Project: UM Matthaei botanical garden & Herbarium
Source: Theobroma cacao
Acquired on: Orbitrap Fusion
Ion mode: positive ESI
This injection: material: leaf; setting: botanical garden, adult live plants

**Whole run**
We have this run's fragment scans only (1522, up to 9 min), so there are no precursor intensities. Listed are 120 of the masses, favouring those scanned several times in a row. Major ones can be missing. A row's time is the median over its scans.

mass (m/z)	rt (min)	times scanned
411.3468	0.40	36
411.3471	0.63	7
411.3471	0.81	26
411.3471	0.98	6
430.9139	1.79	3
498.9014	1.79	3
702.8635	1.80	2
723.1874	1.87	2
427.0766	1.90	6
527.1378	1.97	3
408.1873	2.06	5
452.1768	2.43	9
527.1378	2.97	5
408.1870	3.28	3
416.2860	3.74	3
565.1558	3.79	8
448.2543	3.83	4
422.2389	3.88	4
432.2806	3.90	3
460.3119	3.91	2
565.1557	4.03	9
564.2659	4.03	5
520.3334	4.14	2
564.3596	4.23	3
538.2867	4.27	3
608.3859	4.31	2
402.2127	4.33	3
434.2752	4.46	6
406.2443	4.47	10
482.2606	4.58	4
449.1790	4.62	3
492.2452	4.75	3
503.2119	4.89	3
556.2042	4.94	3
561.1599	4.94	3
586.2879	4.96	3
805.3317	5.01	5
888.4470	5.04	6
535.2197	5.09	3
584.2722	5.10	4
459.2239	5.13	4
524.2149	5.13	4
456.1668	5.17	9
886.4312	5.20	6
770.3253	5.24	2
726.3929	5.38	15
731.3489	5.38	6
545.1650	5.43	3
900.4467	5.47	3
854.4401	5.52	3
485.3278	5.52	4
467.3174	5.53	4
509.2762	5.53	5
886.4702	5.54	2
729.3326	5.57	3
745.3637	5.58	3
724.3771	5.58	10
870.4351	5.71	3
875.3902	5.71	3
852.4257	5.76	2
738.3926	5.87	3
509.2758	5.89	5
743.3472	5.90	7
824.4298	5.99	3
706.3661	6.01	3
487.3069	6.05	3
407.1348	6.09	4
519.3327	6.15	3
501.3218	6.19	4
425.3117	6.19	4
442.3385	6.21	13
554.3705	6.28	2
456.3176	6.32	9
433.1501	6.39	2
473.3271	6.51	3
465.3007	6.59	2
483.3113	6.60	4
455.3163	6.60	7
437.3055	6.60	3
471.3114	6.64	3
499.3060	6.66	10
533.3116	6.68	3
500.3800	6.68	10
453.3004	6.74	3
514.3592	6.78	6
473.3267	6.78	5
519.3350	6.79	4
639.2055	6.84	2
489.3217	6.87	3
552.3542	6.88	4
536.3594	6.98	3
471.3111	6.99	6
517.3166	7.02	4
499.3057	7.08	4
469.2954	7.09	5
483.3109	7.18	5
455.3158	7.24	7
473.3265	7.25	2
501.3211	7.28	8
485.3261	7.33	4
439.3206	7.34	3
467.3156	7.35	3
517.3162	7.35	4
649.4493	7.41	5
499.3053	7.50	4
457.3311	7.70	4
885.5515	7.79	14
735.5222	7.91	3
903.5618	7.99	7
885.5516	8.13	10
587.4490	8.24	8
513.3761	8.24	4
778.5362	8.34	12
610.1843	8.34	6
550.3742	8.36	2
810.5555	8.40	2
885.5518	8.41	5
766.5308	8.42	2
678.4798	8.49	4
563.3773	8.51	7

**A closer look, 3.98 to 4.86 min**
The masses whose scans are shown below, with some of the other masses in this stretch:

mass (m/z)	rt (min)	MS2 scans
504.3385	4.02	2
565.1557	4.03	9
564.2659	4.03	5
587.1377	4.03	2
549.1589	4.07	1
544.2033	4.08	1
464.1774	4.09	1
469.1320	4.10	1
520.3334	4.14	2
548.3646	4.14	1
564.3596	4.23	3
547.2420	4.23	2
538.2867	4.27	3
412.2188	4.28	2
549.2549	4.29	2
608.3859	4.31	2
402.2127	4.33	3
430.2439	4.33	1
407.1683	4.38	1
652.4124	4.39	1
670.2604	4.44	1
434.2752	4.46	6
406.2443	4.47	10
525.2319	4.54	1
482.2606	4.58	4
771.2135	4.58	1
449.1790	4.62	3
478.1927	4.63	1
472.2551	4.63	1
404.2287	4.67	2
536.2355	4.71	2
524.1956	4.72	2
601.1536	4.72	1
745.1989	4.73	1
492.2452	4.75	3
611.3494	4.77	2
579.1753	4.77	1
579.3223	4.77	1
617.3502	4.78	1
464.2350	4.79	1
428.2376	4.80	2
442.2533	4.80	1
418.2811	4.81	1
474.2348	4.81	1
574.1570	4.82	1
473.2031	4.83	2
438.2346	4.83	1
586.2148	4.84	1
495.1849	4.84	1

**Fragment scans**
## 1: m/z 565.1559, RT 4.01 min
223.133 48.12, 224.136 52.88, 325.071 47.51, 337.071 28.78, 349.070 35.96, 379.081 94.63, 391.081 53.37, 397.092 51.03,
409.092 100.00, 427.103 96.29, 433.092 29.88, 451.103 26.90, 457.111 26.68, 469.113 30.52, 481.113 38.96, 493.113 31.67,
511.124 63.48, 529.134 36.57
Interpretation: Level 2: Isoschaftoside | C26H28O14 | [M+H]+ | c12c(O)c(C3OCC(O)C(O)C3O)c(O)c(C3OC(CO)C(O)C(O)C3O)c1oc(-c1ccc(O)cc1)cc2=O Ambiguous: Schaftoside (O=c1cc(-c2ccc(O)cc2)oc2c(C3OCC(O)C(O)C3O)c(O)c(C3OC(CO)C(O)C(O)C3O)c(O)c12) fits too. (Phenylpropanoids and polyketides / Flavonoids).
Annotated peaks:
m/z 325.071 C18H13O6+
m/z 337.071 C19H13O6+
m/z 397.092 C21H17O8+ (C5H12O6 lost)
m/z 427.103 C22H19O9+ (C4H10O5 lost)
m/z 433.092 C24H17O8+
m/z 451.103 C24H19O9+
m/z 469.113 C24H21O10+
m/z 481.113 C25H21O10+
m/z 493.113 C26H21O10+
m/z 511.124 C26H23O11+ (3 H2O lost)
m/z 529.134 C26H25O12+ (2 H2O lost)

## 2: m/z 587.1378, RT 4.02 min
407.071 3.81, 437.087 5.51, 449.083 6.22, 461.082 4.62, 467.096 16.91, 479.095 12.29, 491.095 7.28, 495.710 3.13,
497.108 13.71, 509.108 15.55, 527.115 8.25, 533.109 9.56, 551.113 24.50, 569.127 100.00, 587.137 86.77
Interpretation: Elutes with scan 1, and together they fit one molecule, C26H28O14, as [M+H]+ there and [M+Na]+ here. Going by this scan only: Formula C26H28O14, ion [M+Na]+. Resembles Schaftoside (O=c1cc(-c2ccc(O)cc2)oc2c(C3OCC(O)C(O)C3O)c(O)c(C3OC(CO)C(O)C(O)C3O)c(O)c12) but not peak for peak; possibly an isomer. Ambiguous: Isoschaftoside (O=c1cc(-c2ccc(O)cc2)oc2c(C3OC(CO)C(O)C(O)C3O)c(O)c(C3OCC(O)C(O)C3O)c(O)c12) fits too. Belongs to Phenylpropanoids and polyketides > Flavonoids.
Annotated peaks:
m/z 437.087 C23H17O9+
m/z 449.083 C22H18NaO9+ (C4H10O5 lost)
m/z 467.096 C22H20NaO10+ (C4H8O4 lost)
m/z 479.095 C23H20NaO10+ (C3H8O4 lost)
m/z 497.108 C25H21O11+
m/z 509.108 C26H21O11+
m/z 527.115 C24H24NaO12+ (C2H4O2 lost)
m/z 569.127 C26H26NaO13+ (H2O lost)
m/z 587.137 C26H28NaO14+ (precursor)

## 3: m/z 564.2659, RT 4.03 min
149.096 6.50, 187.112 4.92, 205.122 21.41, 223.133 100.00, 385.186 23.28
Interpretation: Ion C25H42NO13+, likely [M+NH4]+ of C25H38O13; structure open. Confidence 0.99.
Annotated peaks:
m/z 149.096 C10H13O+
m/z 187.112 C13H15O+
m/z 205.122 C13H17O2+
m/z 223.133 C13H19O3+
m/z 385.186 C19H29O8+ (C6H13NO5 lost)

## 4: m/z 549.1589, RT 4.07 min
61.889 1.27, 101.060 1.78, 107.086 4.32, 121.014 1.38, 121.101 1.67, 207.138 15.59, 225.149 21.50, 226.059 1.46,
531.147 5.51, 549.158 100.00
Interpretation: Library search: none. No formula scored well. Small ions: 121.101 C9H13+, 107.086 C8H11+, 101.060 C5H9O2+.

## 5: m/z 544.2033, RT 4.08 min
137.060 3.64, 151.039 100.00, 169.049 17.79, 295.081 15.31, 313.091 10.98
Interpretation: Ion C24H34NO13+, likely [M+NH4]+ of C24H30O13; structure open. Confidence 0.99. Class: Tannins.
Possible structures for C24H30O13 [M+NH4]+ (probability):
COc1cc(C(=O)OCC2OC(Oc3ccc(C(O)C(O)CO)cc3OC)C(O)C(O)C2O)ccc1O (in silico), p=0.13
COc1cc(C(=O)OCC2OC(OC(CO)C(O)c3ccc(O)c(OC)c3)C(O)C(O)C2O)ccc1O (in silico), p=0.08
COc1cc(C(=O)OCC2OC(OCC(O)C(O)c3ccc(O)c(OC)c3)C(O)C(O)C2O)ccc1O, p=0.05
COc1cc(C(=O)OCC2OC(OC34CC5C6(O)CC3(C)OC(O6)C54CO)C(O)C(O)C2O)ccc1O, p=0.03
something else, p=0.71
Annotated peaks:
m/z 151.039 C8H7O3+
m/z 169.049 C8H9O4+
m/z 295.081 C14H15O7+
m/z 313.091 C14H17O8+

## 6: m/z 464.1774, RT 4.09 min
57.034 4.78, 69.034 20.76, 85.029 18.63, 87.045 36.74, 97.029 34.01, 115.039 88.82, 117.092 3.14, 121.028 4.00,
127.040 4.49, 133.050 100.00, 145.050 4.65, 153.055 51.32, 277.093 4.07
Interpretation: Level 3: C19H26O12 | [M+NH4]+ | Gaultherin or isomer | COC(=O)c1ccccc1OC1OC(COC2OCC(O)C(O)C2O)C(O)C(O)C1O. Class: Organic oxygen compounds / Organooxygen compounds.
Annotated peaks:
m/z 57.034 C3H5O+
m/z 69.034 C4H5O+
m/z 85.029 C4H5O2+
m/z 87.045 C4H7O2+
m/z 97.029 C5H5O2+
m/z 115.039 C5H7O3+
m/z 121.028 C7H5O2+
m/z 127.040 C6H7O3+
m/z 133.050 C5H9O4+
m/z 145.050 C6H9O4+
m/z 153.055 C8H9O3+

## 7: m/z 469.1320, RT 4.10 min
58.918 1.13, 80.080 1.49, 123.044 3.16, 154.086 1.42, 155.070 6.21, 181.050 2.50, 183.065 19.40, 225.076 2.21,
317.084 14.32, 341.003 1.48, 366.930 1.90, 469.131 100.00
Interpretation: Appears at about the same time as scan 6, and the two masses fit one molecule, C19H26O12, as [M+NH4]+ there and [M+Na]+ here. The ion is then C19H26NaO12+.
Annotated peaks:
m/z 123.044 C7H7O2+
m/z 155.070 C8H11O3+
m/z 181.050 C9H9O4+
m/z 183.065 C9H11O4+
m/z 225.076 C11H13O5+
m/z 317.084 C11H18NaO9+ (C8H8O3 lost)
m/z 469.131 C19H26NaO12+ (precursor)

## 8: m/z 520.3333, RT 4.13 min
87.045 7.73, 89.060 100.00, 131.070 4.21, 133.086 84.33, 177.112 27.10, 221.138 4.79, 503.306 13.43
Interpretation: Putatively undecaethylene glycol (C22H46O12, [M+NH4]+): OCCOCCOCCOCCOCCOCCOCCOCCOCCOCCOCCO. (Organic oxygen compounds / Organooxygen compounds).
Annotated peaks:
m/z 87.045 C4H7O2+
m/z 89.060 C4H9O2+ (piece *CCOCCO)
m/z 131.070 C6H11O3+
m/z 133.086 C6H13O3+ (piece *CCOCCOCCO)
m/z 177.112 C8H17O4+ (piece *CCOCCOCCOCCO)
m/z 221.138 C10H21O5+ (piece *CCOCCOCCOCCOCCO)
m/z 503.306 C22H47O12+ (NH3 lost)

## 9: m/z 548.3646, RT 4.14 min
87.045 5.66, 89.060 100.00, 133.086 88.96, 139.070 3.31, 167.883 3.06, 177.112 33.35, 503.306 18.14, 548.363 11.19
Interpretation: Ion C24H54NO12+, likely [M+NH4]+ of C24H50O12; structure open. Confidence 0.94. Class: Organooxygen compounds.
Possible structures for C24H50O12 [M+NH4]+ (probability):
CCOCCOCCOCCOCCOCCOCCOCCOCCOCCOCCOCCO (in silico), p=0.13
something else, p=0.87
Annotated peaks:
m/z 87.045 C4H7O2+
m/z 89.060 C4H9O2+
m/z 133.086 C6H13O3+
m/z 177.112 C8H17O4+
m/z 503.306 C22H47O12+ (C2H7N lost)
m/z 548.363 C24H54NO12+ (precursor)

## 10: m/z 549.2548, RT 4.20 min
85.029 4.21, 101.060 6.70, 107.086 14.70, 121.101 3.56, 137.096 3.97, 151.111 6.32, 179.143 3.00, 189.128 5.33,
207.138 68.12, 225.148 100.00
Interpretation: Ion formula C25H41O13+; adduct and structure open. Confidence 1.00.
Annotated peaks:
m/z 85.029 C4H5O2+
m/z 101.060 C5H9O2+
m/z 107.086 C8H11+
m/z 151.111 C10H15O+
m/z 189.128 C13H17O+
m/z 207.138 C13H19O2+
m/z 225.148 C13H21O3+

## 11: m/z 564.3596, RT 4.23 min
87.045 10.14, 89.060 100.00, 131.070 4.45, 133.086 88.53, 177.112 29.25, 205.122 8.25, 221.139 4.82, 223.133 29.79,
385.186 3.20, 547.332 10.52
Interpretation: [M+NH4]+ of C24H50O13. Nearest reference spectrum dodecaethylene glycol, OCCOCCOCCOCCOCCOCCOCCOCCOCCOCCOCCOCCO; the fit is partial, so an isomer is as likely. Compound class: Organic oxygen compounds > Organooxygen compounds.
Annotated peaks:
m/z 87.045 C4H7O2+
m/z 89.060 C4H9O2+
m/z 131.070 C6H11O3+
m/z 133.086 C6H13O3+
m/z 177.112 C8H17O4+
m/z 221.139 C10H21O5+
m/z 547.332 C24H51O13+ (NH3 lost)

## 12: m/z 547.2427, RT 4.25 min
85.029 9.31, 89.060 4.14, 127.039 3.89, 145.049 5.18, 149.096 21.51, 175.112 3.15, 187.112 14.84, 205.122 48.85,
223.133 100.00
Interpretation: Best ion formula, uncertain: C31H35N2O7+. Another ion of the same compound would help confirm this. Confidence 0.51.
Annotated peaks:
m/z 85.029 C4H5O2+
m/z 145.049 C6H9O4+
m/z 149.096 C10H13O+
m/z 187.112 C13H15O+
m/z 205.122 C13H17O2+
m/z 223.133 C13H19O3+

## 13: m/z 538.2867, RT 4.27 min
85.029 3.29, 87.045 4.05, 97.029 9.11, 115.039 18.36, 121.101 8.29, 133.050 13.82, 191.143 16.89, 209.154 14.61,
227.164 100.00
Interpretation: Ion C24H44NO12+, likely [M+NH4]+ of C24H40O12; structure open. Confidence 0.99.
Annotated peaks:
m/z 87.045 C4H7O2+
m/z 97.029 C5H5O2+
m/z 115.039 C5H7O3+
m/z 121.101 C9H13+
m/z 133.050 C5H9O4+
m/z 191.143 C13H19O+
m/z 209.154 C13H21O2+
m/z 227.164 C13H23O3+

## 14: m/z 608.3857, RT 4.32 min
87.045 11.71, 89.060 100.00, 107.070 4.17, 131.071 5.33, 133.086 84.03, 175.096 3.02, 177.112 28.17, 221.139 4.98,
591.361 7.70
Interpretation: Tentative: HO-PEG13-OH (C26H54O14, [M+NH4]+), OCCOCCOCCOCCOCCOCCOCCOCCOCCOCCOCCOCCOCCO, or a close isomer.
Annotated peaks:
m/z 87.045 C4H7O2+
m/z 89.060 C4H9O2+
m/z 133.086 C6H13O3+
m/z 177.112 C8H17O4+
m/z 221.139 C10H21O5+

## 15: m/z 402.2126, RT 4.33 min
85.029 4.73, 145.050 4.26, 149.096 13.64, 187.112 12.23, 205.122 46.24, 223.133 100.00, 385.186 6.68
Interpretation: Ion C19H32NO8+, likely [M+NH4]+ of C19H28O8; structure open. Confidence 0.99.
Annotated peaks:
m/z 85.029 C4H5O2+
m/z 145.050 C6H9O4+
m/z 149.096 C10H13O+
m/z 187.112 C13H15O+
m/z 205.122 C13H17O2+ (C6H15NO6 lost)
m/z 223.133 C13H19O3+ (C6H13NO5 lost)
m/z 385.186 C19H29O8+ (NH3 lost)

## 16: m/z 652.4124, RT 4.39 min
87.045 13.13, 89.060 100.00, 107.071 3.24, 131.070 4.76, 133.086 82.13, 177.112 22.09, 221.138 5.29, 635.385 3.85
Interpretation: Formula C28H58O15, ion [M+NH4]+. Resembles HO-PEG14-OH (OCCOCCOCCOCCOCCOCCOCCOCCOCCOCCOCCOCCOCCOCCO) but not peak for peak; possibly an isomer.
Annotated peaks:
m/z 87.045 C4H7O2+
m/z 89.060 C4H9O2+
m/z 131.070 C6H11O3+
m/z 133.086 C6H13O3+
m/z 177.112 C8H17O4+
m/z 221.138 C10H21O5+

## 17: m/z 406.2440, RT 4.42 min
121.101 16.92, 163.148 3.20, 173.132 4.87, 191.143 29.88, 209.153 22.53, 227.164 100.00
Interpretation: Ion C19H36NO8+, likely [M+NH4]+ of C19H32O8; structure open. Confidence 0.99.
Annotated peaks:
m/z 121.101 C9H13+
m/z 173.132 C13H17+
m/z 191.143 C13H19O+
m/z 209.153 C13H21O2+ (C6H15NO6 lost)
m/z 227.164 C13H23O3+ (C6H13NO5 lost)

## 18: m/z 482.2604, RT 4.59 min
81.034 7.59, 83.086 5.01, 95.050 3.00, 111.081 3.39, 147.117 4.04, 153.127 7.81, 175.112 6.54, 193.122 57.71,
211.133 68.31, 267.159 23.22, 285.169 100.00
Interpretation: Ion C21H40NO11+, likely [M+NH4]+ of C21H36O11; structure open. Confidence 0.97.
Annotated peaks:
m/z 81.034 C5H5O+
m/z 83.086 C6H11+
m/z 147.117 C11H15+
m/z 153.127 C10H17O+
m/z 175.112 C12H15O+
m/z 193.122 C12H17O2+
m/z 211.133 C12H19O3+
m/z 285.169 C15H25O5+ (C6H15NO6 lost)

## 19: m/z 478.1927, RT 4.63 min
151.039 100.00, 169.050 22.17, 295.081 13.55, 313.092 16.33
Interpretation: Ion C20H32NO12+, likely [M+NH4]+ of C20H28O12; structure open. Confidence 0.99. Class: Tannins.
Annotated peaks:
m/z 151.039 C8H7O3+
m/z 169.050 C8H9O4+
m/z 313.092 C14H17O8+ (C6H15NO4 lost)

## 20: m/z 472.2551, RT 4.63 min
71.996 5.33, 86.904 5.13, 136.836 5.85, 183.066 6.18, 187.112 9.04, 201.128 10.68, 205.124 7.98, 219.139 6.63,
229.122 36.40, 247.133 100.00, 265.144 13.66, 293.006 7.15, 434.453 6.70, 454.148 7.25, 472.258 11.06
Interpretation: Ion C23H38NO9+, likely [M+NH4]+ of C23H34O9; structure open. Confidence 0.95. Class: Prenol lipids.
Annotated peaks:
m/z 183.066 C9H11O4+
m/z 187.112 C13H15O+
m/z 201.128 C14H17O+
m/z 219.139 C14H19O2+
m/z 229.122 C15H17O2+
m/z 247.133 C15H19O3+
m/z 265.144 C15H21O4+
m/z 472.258 C23H38NO9+ (precursor)

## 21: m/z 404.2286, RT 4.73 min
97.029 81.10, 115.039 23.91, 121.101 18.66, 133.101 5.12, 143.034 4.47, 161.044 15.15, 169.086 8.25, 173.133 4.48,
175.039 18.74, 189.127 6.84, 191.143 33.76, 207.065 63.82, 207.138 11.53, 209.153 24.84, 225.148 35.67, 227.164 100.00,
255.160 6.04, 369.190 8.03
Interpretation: Ion C19H34NO8+, likely [M+NH4]+ of C19H30O8; structure open. Confidence 0.97.
Annotated peaks:
m/z 97.029 C5H5O2+
m/z 115.039 C5H7O3+
m/z 121.101 C9H13+
m/z 133.101 C10H13+
m/z 143.034 C6H7O4+
m/z 161.044 C6H9O5+
m/z 169.086 C9H13O3+
m/z 173.133 C13H17+
m/z 175.039 C10H7O3+
m/z 189.127 C13H17O+
m/z 191.143 C13H19O+
m/z 207.065 C11H11O4+
m/z 207.138 C13H19O2+ (C6H15NO6 lost)
m/z 209.153 C13H21O2+ (C6H13NO6 lost)
m/z 225.148 C13H21O3+ (C6H13NO5 lost)
m/z 227.164 C13H23O3+ (C6H11NO5 lost)
m/z 255.160 C14H23O4+ (C5H11NO4 lost)
m/z 369.190 C19H29O7+ (H2O + NH3 lost)

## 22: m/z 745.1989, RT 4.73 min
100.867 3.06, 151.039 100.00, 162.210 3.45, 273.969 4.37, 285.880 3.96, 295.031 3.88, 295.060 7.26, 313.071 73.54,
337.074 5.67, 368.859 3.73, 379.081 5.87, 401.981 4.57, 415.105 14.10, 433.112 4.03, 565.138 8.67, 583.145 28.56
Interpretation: Ion C35H37O18+, likely [M+H]+ of C35H36O18; structure open. Confidence 0.77.
Annotated peaks:
m/z 151.039 C8H7O3+
m/z 295.060 C17H11O5+
m/z 313.071 C17H13O6+
m/z 379.081 C21H15O7+
m/z 433.112 C21H21O10+
m/z 583.145 C29H27O13+ (C6H10O5 lost)

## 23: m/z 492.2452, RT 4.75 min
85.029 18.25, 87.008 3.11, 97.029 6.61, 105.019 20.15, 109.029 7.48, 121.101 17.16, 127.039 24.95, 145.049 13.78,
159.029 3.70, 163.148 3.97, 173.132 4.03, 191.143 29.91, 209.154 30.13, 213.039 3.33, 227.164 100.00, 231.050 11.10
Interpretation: Ion C22H38NO11+, likely [M+NH4]+ of C22H34O11; structure open. Confidence 0.96.
Annotated peaks:
m/z 85.029 C4H5O2+
m/z 97.029 C5H5O2+
m/z 105.019 C3H5O4+
m/z 109.029 C6H5O2+
m/z 121.101 C9H13+
m/z 127.039 C6H7O3+
m/z 145.049 C6H9O4+
m/z 173.132 C13H17+
m/z 191.143 C13H19O+
m/z 209.154 C13H21O2+
m/z 227.164 C13H23O3+
m/z 231.050 C9H11O7+

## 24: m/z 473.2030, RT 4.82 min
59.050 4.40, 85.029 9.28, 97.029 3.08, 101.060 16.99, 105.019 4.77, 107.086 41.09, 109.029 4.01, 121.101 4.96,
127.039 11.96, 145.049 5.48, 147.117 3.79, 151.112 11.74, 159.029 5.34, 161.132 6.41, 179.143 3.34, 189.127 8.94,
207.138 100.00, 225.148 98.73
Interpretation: Ion formula C22H33O11+; adduct and structure open. Confidence 0.99.
Annotated peaks:
m/z 59.050 C3H7O+
m/z 85.029 C4H5O2+
m/z 101.060 C5H9O2+
m/z 105.019 C3H5O4+
m/z 107.086 C8H11+
m/z 109.029 C6H5O2+
m/z 121.101 C9H13+
m/z 127.039 C6H7O3+
m/z 145.049 C6H9O4+
m/z 151.112 C10H15O+
m/z 159.029 C6H7O5+
m/z 161.132 C12H17+
m/z 189.127 C13H17O+
m/z 207.138 C13H19O2+
m/z 225.148 C13H21O3+

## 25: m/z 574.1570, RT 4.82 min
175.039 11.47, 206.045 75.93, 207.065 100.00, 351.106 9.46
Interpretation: Ion C27H28NO13+, likely [M+H]+ of C27H27NO13; structure open. Confidence 0.98. Class: Organooxygen compounds.
Annotated peaks:
m/z 175.039 C10H7O3+
m/z 206.045 C10H8NO4+
m/z 207.065 C11H11O4+

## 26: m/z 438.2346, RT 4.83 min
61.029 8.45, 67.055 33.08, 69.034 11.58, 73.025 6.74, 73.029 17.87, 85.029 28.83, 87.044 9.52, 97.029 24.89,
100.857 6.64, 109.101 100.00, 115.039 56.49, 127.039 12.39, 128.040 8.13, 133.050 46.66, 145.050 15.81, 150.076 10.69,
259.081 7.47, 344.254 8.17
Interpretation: Ion C19H36NO10+, likely [M+NH4]+ of C19H32O10; structure open. Confidence 0.97. Class: Fatty Acyls.
Possible structures for C19H32O10 [M+NH4]+ (probability):
C=CC(CCC=CC)OC1OC(COC2OCC(O)C(O)C2O)C(O)C(O)C1O (in silico), p=0.13
something else, p=0.87
Annotated peaks:
m/z 61.029 C2H5O2+
m/z 67.055 C5H7+
m/z 69.034 C4H5O+
m/z 73.029 C3H5O2+
m/z 85.029 C4H5O2+
m/z 87.044 C4H7O2+
m/z 97.029 C5H5O2+
m/z 109.101 C8H13+
m/z 115.039 C5H7O3+
m/z 127.039 C6H7O3+
m/z 133.050 C5H9O4+
m/z 145.050 C6H9O4+
m/z 150.076 C5H12NO4+

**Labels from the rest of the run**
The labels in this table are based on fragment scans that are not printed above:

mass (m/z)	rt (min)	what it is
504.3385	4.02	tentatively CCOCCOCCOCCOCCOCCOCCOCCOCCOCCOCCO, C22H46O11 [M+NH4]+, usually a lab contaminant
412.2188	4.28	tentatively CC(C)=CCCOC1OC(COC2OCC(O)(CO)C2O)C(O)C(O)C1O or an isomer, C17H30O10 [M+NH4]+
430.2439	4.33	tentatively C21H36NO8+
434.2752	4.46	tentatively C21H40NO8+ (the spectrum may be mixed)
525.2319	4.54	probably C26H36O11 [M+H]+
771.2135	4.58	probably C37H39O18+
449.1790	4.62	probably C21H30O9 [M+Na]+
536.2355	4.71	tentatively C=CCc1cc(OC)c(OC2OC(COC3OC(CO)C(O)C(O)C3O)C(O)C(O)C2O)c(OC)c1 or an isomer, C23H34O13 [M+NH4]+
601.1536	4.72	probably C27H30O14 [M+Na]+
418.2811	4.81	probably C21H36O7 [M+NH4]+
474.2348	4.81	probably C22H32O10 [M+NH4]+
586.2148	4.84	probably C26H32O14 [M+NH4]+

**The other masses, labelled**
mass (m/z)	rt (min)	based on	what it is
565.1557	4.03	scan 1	putatively Isoschaftoside or an isomer, C26H28O14 [M+H]+
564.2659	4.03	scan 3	probably C25H38O13 [M+NH4]+
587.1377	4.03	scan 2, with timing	tentatively Schaftoside or an isomer, C26H28O14 [M+Na]+, though it may just be [M+Na]+ of the molecule that gives 565.1557 (putatively Isoschaftoside or an isomer)
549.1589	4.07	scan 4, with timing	probably [M+Na]+ of the molecule that gives 544.2033 (C24H30O13)
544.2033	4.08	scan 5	probably C24H30O13 [M+NH4]+
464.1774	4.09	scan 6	tentatively Gaultherin or an isomer, C19H26O12 [M+NH4]+
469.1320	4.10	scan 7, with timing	probably [M+Na]+ of the molecule that gives 464.1774 (tentatively Gaultherin or an isomer)
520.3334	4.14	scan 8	putatively undecaethylene glycol, C22H46O12 [M+NH4]+, usually a lab contaminant
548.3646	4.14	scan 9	probably C24H50O12 [M+NH4]+
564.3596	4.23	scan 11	tentatively dodecaethylene glycol or an isomer, C24H50O13 [M+NH4]+, usually a lab contaminant
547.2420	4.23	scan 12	tentatively C31H35N2O7+
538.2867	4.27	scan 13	probably C24H40O12 [M+NH4]+
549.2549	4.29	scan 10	C25H41O13+
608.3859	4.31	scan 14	tentatively HO-PEG13-OH or an isomer, C26H54O14 [M+NH4]+, usually a lab contaminant
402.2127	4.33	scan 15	probably C19H28O8 [M+NH4]+
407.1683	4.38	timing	probably [M+Na]+ of the molecule that gives 402.2127 (C19H28O8)
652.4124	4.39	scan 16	tentatively HO-PEG14-OH or an isomer, C28H58O15 [M+NH4]+, usually a lab contaminant
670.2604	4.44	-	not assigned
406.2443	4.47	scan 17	probably C19H32O8 [M+NH4]+
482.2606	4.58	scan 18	probably C21H36O11 [M+NH4]+
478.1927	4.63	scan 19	probably C20H28O12 [M+NH4]+
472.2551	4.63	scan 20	probably C23H34O9 [M+NH4]+
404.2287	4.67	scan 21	probably C19H30O8 [M+NH4]+
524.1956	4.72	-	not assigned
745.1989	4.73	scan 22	probably C35H36O18 [M+H]+
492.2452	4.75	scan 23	probably C22H34O11 [M+NH4]+
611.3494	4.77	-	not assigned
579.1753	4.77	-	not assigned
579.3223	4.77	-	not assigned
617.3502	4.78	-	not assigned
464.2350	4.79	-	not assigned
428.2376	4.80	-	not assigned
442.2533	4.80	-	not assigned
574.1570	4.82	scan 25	probably C27H27NO13 [M+H]+
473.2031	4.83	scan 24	C22H33O11+
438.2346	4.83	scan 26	probably C19H32O10 [M+NH4]+
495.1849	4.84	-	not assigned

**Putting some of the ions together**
- At 4.08 min, 2 masses probably come from one molecule, C24H30O13: 544.2033 [M+NH4]+ and 549.1589 [M+Na]+.
- At 4.09 min, 2 masses probably come from one molecule, tentatively Gaultherin or an isomer (C19H26O12): 464.1774 [M+NH4]+ and 469.1320 [M+Na]+.
- At 4.33 min, 2 masses probably come from one molecule, C19H28O8: 402.2127 [M+NH4]+ and 407.1683 [M+Na]+.